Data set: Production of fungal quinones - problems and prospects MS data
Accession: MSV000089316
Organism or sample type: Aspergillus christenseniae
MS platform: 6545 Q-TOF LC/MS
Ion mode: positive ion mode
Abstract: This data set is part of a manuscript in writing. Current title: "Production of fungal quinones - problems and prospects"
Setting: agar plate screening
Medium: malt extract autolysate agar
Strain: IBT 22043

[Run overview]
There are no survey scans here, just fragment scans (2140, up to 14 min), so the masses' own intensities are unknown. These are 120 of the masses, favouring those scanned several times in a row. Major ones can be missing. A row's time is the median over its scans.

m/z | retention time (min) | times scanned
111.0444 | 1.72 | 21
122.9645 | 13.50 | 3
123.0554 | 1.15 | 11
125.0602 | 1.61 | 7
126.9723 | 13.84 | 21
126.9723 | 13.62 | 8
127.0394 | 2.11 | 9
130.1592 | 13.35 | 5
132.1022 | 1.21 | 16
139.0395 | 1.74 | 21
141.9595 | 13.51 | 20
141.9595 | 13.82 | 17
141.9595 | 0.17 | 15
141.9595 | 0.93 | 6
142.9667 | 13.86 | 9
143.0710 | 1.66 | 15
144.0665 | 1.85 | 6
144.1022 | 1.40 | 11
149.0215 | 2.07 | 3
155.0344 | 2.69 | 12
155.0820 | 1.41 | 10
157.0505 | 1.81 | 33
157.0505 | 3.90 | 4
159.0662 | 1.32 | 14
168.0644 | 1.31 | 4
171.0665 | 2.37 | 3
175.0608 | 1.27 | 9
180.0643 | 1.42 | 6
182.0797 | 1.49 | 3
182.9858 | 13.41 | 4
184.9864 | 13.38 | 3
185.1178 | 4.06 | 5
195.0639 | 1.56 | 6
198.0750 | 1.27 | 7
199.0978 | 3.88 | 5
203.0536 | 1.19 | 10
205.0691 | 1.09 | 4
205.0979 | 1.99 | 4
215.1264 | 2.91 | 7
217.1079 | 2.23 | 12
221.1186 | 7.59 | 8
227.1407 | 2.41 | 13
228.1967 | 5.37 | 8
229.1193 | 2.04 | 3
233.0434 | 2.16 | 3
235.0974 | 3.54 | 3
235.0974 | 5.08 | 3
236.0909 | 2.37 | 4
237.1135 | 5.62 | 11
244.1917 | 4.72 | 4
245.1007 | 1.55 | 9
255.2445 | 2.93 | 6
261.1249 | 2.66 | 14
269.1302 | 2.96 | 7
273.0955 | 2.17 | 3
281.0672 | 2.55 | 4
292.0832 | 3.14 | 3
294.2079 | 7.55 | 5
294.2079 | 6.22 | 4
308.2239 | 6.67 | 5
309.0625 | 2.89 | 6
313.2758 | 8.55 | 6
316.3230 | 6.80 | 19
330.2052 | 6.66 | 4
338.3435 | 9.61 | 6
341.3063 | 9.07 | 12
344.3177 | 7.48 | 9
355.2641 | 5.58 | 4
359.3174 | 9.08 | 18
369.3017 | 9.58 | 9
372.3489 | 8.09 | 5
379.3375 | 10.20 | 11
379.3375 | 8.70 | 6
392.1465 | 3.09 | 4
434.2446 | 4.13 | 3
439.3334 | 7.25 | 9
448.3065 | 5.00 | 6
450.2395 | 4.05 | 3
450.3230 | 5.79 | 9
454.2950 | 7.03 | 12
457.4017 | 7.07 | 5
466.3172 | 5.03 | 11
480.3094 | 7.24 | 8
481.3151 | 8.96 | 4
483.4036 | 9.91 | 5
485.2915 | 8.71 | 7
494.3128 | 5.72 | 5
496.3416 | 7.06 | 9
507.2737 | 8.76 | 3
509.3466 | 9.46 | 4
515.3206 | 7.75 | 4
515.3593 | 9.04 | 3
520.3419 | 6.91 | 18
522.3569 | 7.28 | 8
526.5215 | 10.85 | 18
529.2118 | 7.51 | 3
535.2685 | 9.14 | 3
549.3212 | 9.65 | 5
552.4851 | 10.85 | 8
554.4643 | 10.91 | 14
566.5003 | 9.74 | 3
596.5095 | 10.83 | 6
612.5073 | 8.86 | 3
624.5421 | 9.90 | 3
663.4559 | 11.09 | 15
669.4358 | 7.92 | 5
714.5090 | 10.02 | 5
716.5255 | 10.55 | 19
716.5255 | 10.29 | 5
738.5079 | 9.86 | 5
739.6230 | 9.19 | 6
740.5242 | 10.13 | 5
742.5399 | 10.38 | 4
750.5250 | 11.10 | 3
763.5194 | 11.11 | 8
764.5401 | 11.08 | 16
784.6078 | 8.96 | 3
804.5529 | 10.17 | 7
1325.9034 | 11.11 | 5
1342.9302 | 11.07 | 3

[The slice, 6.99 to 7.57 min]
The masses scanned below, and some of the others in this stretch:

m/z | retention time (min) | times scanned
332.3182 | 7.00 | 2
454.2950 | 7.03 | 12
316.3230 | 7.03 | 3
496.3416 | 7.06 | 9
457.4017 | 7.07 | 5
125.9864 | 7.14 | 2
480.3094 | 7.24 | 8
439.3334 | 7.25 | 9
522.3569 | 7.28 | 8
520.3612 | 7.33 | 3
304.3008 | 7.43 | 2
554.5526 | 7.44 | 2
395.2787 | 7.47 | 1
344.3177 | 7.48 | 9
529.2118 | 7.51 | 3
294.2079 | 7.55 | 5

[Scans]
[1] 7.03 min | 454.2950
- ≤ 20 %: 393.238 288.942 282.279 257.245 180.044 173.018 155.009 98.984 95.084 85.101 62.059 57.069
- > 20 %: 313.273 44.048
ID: LPE 16:0, C21H44NO7P, [M+H]+; lysophosphatidylethanolamine by its class-specific fragments. The spectrum gives chain length, not branching or attachment site.
Peaks: 44.048: C2H6N+ | 62.059: C2H8NO+ | 282.279: C18H36NO+ (loss of C3H9O6P) | 313.273: C19H37O3+ (loss of C2H8NO4P)

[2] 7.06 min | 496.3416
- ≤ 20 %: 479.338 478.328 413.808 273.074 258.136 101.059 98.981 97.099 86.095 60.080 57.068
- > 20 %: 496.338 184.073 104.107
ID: lysophosphatidylcholine; LPC 16:0; C24H50NO7P; [M+H]+.
Peaks: 86.095: C5H12N+ | 104.107: C5H14NO+ | 478.328: C24H49NO6P+ (loss of H2O) | 496.338: C24H51NO7P+ precursor

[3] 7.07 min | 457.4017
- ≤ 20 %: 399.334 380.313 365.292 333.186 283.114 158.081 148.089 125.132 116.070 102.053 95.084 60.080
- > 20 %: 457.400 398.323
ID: Ion formula probably C26H53N2O4+. This scan alone may not settle the call. Confidence 0.72.
Peaks: 60.080: C3H10N+ | 95.084: C7H11+ | 102.053: C4H8NO2+ | 116.070: C5H10NO2+ | 125.132: C9H17+ | 158.081: C7H12NO3+ | 380.313: C23H42NO3+ | 398.323: C23H44NO4+ (loss of C3H9N) | 457.400: C26H53N2O4+ precursor

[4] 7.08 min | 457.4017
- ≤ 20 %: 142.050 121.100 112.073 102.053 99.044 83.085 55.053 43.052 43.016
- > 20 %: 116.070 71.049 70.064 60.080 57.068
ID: Ion formula probably C26H53N2O4+. Confidence 0.56.
Peaks: 55.053: C4H7+ | 60.080: C3H10N+ | 70.064: C4H8N+ | 71.049: C4H7O+ | 83.085: C6H11+ | 99.044: C5H7O2+ | 116.070: C5H10NO2+ | 121.100: C9H13+ | 142.050: C6H8NO3+

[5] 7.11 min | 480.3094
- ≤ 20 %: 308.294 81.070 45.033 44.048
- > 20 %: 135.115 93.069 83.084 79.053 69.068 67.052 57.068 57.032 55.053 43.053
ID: Ion formula probably C23H47NO7P+. This scan alone may not settle the call. Confidence 0.89.
Peaks: 43.053: C3H7+ | 44.048: C2H6N+ | 45.033: C2H5O+ | 55.053: C4H7+ | 79.053: C6H7+ | 81.070: C6H9+ | 83.084: C6H11+ | 93.069: C7H9+ | 308.294: C20H38NO+ (loss of C3H9O6P)

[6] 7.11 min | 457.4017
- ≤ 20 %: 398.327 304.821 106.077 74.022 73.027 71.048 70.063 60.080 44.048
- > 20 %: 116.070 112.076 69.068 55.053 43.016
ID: The ion is C26H53N2O4+. This scan alone may not settle the call.

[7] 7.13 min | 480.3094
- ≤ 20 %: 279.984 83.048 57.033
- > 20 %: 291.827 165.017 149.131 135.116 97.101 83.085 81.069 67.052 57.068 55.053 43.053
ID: Probably LPE 18:1, C23H46NO7P, as [M+H]+. Confidence 0.81.
Peaks: 55.053: C4H7+ | 57.033: C3H5O+ | 81.069: C6H9+ | 83.048: C5H7O+ | 83.085: C6H11+ | 97.101: C7H13+ | 135.116: C10H15+ | 149.131: C11H17+ | 165.017: C8H5O4+

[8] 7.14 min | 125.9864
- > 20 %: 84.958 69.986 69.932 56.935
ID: Reads as inorganic or metal-containing ion. Confidence 0.65.

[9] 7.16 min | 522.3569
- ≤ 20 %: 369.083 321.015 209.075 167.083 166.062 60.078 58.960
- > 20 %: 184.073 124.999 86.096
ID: The ion is C26H53NO7P+. This scan alone may not settle the call. Confidence 0.98.
Peaks: 86.096: C5H12N+ | 124.999: C2H6O4P+ | 166.062: C5H13NO3P+ | 184.073: C5H15NO4P+

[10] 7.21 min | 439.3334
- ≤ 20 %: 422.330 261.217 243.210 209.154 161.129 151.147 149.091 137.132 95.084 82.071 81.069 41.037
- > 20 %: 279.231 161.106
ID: Likely formula C28H42N2O2 ([M+H]+, ion C28H43N2O2+). Confidence 0.73.
Peaks: 81.069: C6H9+ | 95.084: C7H11+ | 137.132: C10H17+ | 151.147: C11H19+ | 161.106: C10H13N2+ | 243.210: C18H27+ (loss of C10H16N2O2) | 279.231: C18H31O2+ (loss of C10H12N2)

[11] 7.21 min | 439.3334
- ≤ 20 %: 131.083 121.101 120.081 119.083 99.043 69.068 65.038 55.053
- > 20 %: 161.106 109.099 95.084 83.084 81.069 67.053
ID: Ion formula probably C28H43N2O2+. Confidence 0.54.
Peaks: 55.053: C4H7+ | 65.038: C5H5+ | 81.069: C6H9+ | 83.084: C6H11+ | 99.043: C5H7O2+ | 120.081: C8H10N+ | 121.101: C9H13+ | 161.106: C10H13N2+

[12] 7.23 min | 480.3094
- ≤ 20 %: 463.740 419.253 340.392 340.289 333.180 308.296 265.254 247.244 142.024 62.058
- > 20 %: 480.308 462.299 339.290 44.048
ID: Lipid: LPE 18:1 (C23H46NO7P, [M+H]+).
Peaks: 44.048: C2H6N+ | 333.180: C16H30O5P+ (loss of C7H17NO2) | 419.253: C21H40O6P+ (loss of C2H7NO) | 480.308: C23H47NO7P+ precursor

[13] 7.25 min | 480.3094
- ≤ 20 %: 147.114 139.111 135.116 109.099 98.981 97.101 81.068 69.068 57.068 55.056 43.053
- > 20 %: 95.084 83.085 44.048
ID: Likely formula C23H46NO7P ([M+H]+, ion C23H47NO7P+). This scan alone may not settle the call. Confidence 0.78.
Peaks: 43.053: C3H7+ | 44.048: C2H6N+ | 83.085: C6H11+ | 97.101: C7H13+ | 135.116: C10H15+ | 139.111: C9H15O+

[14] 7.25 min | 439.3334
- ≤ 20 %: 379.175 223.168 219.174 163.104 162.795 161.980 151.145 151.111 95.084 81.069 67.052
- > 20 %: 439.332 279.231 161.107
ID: Likely formula C28H42N2O2 ([M+H]+, ion C28H43N2O2+). Confidence 0.75.
Peaks: 151.111: C10H15O+ | 161.107: C10H13N2+ | 279.231: C18H31O2+ (loss of C10H12N2) | 439.332: C28H43N2O2+ precursor

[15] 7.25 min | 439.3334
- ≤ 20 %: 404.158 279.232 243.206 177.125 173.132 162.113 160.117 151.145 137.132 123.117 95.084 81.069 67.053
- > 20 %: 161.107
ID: Ion formula probably C28H43N2O2+. Confidence 0.50.
Peaks: 67.053: C5H7+ | 81.069: C6H9+ | 123.117: C9H15+ | 137.132: C10H17+ | 161.107: C10H13N2+ | 173.132: C13H17+ | 243.206: C13H27N2O2+ (loss of C15H16)

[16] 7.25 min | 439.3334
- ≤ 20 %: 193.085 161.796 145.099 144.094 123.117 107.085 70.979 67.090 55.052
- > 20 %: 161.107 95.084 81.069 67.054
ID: Ion formula probably C28H43N2O2+. Confidence 0.54.
Peaks: 67.054: C5H7+ | 81.069: C6H9+ | 95.084: C7H11+ | 107.085: C8H11+ | 161.107: C10H13N2+

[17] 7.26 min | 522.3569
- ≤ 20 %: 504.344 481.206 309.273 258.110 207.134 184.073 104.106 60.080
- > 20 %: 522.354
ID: Level 3: LPC 18:1 | C26H52NO7P | [M+H]+. The chain is known only by its carbons and double bonds.
Peaks: 60.080: C3H10N+ | 104.106: C5H14NO+ | 184.073: C5H15NO4P+ | 504.344: C26H51NO6P+ (loss of H2O) | 522.354: C26H53NO7P+ precursor

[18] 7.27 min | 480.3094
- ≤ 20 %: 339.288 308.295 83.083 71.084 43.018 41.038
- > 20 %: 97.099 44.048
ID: Probably LPE 18:1, C23H46NO7P, as [M+H]+. Confidence 0.72.
Peaks: 44.048: C2H6N+ | 339.288: C21H39O3+ (loss of C2H8NO4P)

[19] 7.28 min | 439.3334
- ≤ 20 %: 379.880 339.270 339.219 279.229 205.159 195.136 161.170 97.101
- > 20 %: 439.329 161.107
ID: The ion is C28H43N2O2+. This scan alone may not settle the call. Confidence 0.95.
Peaks: 97.101: C7H13+ | 161.107: C10H13N2+ | 195.136: C12H19O2+ | 279.229: C18H31O2+ (loss of C10H12N2) | 439.329: C28H43N2O2+ precursor

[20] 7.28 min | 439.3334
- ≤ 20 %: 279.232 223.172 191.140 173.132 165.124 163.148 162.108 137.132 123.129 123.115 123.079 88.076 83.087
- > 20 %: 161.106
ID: Likely formula C28H42N2O2 ([M+H]+, ion C28H43N2O2+). This scan alone may not settle the call. Confidence 0.71.
Peaks: 88.076: C4H10NO+ | 137.132: C10H17+ | 161.106: C10H13N2+

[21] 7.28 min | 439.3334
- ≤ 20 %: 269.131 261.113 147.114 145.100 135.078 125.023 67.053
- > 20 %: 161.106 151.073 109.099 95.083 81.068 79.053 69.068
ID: The ion is C28H43N2O2+. This scan alone may not settle the call. Some main peaks are unassigned, so the spectrum may be mixed.

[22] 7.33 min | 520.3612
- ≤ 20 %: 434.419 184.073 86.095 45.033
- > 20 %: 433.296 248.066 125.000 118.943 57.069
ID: Ion formula probably C28H51NNaO6+. Another ion of the same compound would help confirm this.

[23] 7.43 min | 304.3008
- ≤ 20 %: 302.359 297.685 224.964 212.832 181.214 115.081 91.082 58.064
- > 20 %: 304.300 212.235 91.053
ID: The ion is C21H38N+. This scan alone may not settle the call. Some main peaks are unassigned, so the spectrum may be mixed.

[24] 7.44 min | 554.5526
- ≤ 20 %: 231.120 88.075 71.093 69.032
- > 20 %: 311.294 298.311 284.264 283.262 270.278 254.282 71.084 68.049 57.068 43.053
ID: By mass alone: 88.075 C4H10NO+, 71.084 C5H11+, 68.049 C4H6N+.

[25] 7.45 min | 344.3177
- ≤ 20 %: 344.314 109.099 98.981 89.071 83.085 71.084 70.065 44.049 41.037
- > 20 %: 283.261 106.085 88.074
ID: [M+H]+ of C20H41NO3; a weak lead is N,N-bis(2-hydroxyethyl)hexadecanamide, CCCCCCCCCCCCCCCC(=O)N(CCO)CCO or something close to it. Confidence 0.65.
Peaks: 70.065: C4H8N+ | 88.074: C4H10NO+ | 106.085: C4H12NO2+ | 283.261: C18H35O2+ (loss of C2H7NO) | 344.314: C20H42NO3+ precursor

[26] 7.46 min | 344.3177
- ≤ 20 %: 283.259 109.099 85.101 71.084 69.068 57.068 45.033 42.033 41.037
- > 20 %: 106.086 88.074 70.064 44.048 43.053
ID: [M+H]+ of C20H41NO3; a weak lead is N,N-bis(2-hydroxyethyl)hexadecanamide, CCCCCCCCCCCCCCCC(=O)N(CCO)CCO or something close to it. Confidence 0.60.
Peaks: 42.033: C2H4N+ | 43.053: C3H7+ | 44.048: C2H6N+ | 45.033: C2H5O+ | 70.064: C4H8N+ | 71.084: C5H11+ | 85.101: C6H13+ | 88.074: C4H10NO+ | 106.086: C4H12NO2+

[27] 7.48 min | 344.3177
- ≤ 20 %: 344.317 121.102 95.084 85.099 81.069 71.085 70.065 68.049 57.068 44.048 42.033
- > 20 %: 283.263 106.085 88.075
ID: [M+H]+ of C20H41NO3; a weak lead is N,N-bis(2-hydroxyethyl)hexadecanamide, CCCCCCCCCCCCCCCC(=O)N(CCO)CCO or something close to it. Confidence 0.65.
Peaks: 44.048: C2H6N+ | 70.065: C4H8N+ | 88.075: C4H10NO+ | 106.085: C4H12NO2+ | 344.317: C20H42NO3+ precursor

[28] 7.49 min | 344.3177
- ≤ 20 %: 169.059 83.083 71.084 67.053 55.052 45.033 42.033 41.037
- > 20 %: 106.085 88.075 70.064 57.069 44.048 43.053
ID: [M+H]+ of C20H41NO3; a weak lead is N,N-bis(2-hydroxyethyl)hexadecanamide, CCCCCCCCCCCCCCCC(=O)N(CCO)CCO or something close to it. Confidence 0.61. Class: Fatty Acyls.
Peaks: 41.037: C3H5+ | 42.033: C2H4N+ | 43.053: C3H7+ | 44.048: C2H6N+ | 45.033: C2H5O+ | 57.069: C4H9+ | 70.064: C4H8N+ | 71.084: C5H11+ | 88.075: C4H10NO+ | 106.085: C4H12NO2+

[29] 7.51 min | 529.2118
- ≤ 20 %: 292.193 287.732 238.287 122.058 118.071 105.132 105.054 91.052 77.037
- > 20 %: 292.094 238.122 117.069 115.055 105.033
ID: [M+Na]+ of C32H30N2O4; best candidate, uncertain: Asperphenamate, O=C(NC(COC(=O)C(Cc1ccccc1)NC(=O)c1ccccc1)Cc1ccccc1)c1ccccc1. Confidence 0.65. Class: Carboxylic acids and derivatives.
Possible structures for C32H30N2O4 [M+Na]+ (probability): 0.65 Asperphenamate, O=C(NC(COC(=O)C(Cc1ccccc1)NC(=O)c1ccccc1)Cc1ccccc1)c1ccccc1 | 0.35 other
Peaks: 77.037: C6H5+ | 105.033: C7H5O+ | 117.069: C9H9+ | 122.058: C5H9NNaO+ | 238.122: C16H16NO+

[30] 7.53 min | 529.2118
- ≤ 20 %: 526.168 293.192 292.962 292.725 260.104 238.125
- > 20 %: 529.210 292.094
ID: [M+Na]+ of C32H30N2O4; best candidate, uncertain: Asperphenamate, O=C(NC(COC(=O)C(Cc1ccccc1)NC(=O)c1ccccc1)Cc1ccccc1)c1ccccc1. Confidence 0.66.
Possible structures for C32H30N2O4 [M+Na]+ (probability): 0.66 Asperphenamate, O=C(NC(COC(=O)C(Cc1ccccc1)NC(=O)c1ccccc1)Cc1ccccc1)c1ccccc1 | 0.04 Aurantiamide benzoate, O=C(NC(Cc1ccccc1)C(=O)NC(COC(=O)c1ccccc1)Cc1ccccc1)c1ccccc1 | 0.30 other
Peaks: 260.104: C16H15NNaO+ | 529.210: C32H30N2NaO4+ precursor

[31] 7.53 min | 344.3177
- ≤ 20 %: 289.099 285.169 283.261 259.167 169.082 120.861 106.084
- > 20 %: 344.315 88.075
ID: [M+H]+ of C20H41NO3; a weak lead is N,N-bis(2-hydroxyethyl)hexadecanamide, CCCCCCCCCCCCCCCC(=O)N(CCO)CCO or something close to it. This scan alone may not settle the call. Confidence 0.60.
Peaks: 88.075: C4H10NO+ | 283.261: C18H35O2+ (loss of C2H7NO) | 344.315: C20H42NO3+ precursor

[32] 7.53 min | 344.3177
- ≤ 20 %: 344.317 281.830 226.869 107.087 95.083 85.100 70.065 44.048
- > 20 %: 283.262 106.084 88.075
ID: [M+H]+ of C20H41NO3; a weak lead is N,N-bis(2-hydroxyethyl)hexadecanamide, CCCCCCCCCCCCCCCC(=O)N(CCO)CCO or something close to it. Confidence 0.65.
Peaks: 70.065: C4H8N+ | 85.100: C6H13+ | 88.075: C4H10NO+ | 283.262: C18H35O2+ (loss of C2H7NO) | 344.317: C20H42NO3+ precursor

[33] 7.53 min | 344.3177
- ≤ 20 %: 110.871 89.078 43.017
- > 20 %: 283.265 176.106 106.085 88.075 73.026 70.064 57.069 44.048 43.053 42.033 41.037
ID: [M+H]+ of C20H41NO3; a weak lead is N,N-bis(2-hydroxyethyl)hexadecanamide, CCCCCCCCCCCCCCCC(=O)N(CCO)CCO or something close to it. Confidence 0.58.
Peaks: 42.033: C2H4N+ | 43.017: C2H3O+ | 43.053: C3H7+ | 44.048: C2H6N+ | 57.069: C4H9+ | 70.064: C4H8N+ | 88.075: C4H10NO+

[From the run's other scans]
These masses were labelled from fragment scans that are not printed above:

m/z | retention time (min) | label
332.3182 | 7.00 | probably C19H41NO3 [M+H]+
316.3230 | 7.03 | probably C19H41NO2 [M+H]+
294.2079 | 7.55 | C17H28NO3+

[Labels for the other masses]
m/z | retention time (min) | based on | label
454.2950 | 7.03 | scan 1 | LPE 16:0, C21H44NO7P [M+H]+
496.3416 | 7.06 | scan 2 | LPC 16:0, C24H50NO7P [M+H]+
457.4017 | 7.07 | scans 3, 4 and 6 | tentatively C26H53N2O4+
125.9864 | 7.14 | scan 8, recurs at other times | probably an inorganic or metal-containing ion (perhaps background, or a peak's tail)
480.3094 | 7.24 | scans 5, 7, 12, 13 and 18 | likely LPE 18:1, C23H46NO7P [M+H]+
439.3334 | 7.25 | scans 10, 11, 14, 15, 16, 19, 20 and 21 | probably C28H42N2O2 [M+H]+
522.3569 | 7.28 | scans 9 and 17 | LPC 18:1, C26H52NO7P [M+H]+
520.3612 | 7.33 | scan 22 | tentatively C28H51NNaO6+
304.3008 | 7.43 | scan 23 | probably C21H38N+ (the spectrum may be mixed)
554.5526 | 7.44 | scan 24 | unassigned
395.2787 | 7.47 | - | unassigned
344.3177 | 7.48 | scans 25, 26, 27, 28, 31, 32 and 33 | tentatively N,N-bis(2-hydroxyethyl)hexadecanamide or an isomer, C20H41NO3 [M+H]+, usually a lab contaminant
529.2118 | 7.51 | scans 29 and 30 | tentatively Asperphenamate, C32H30N2O4 [M+Na]+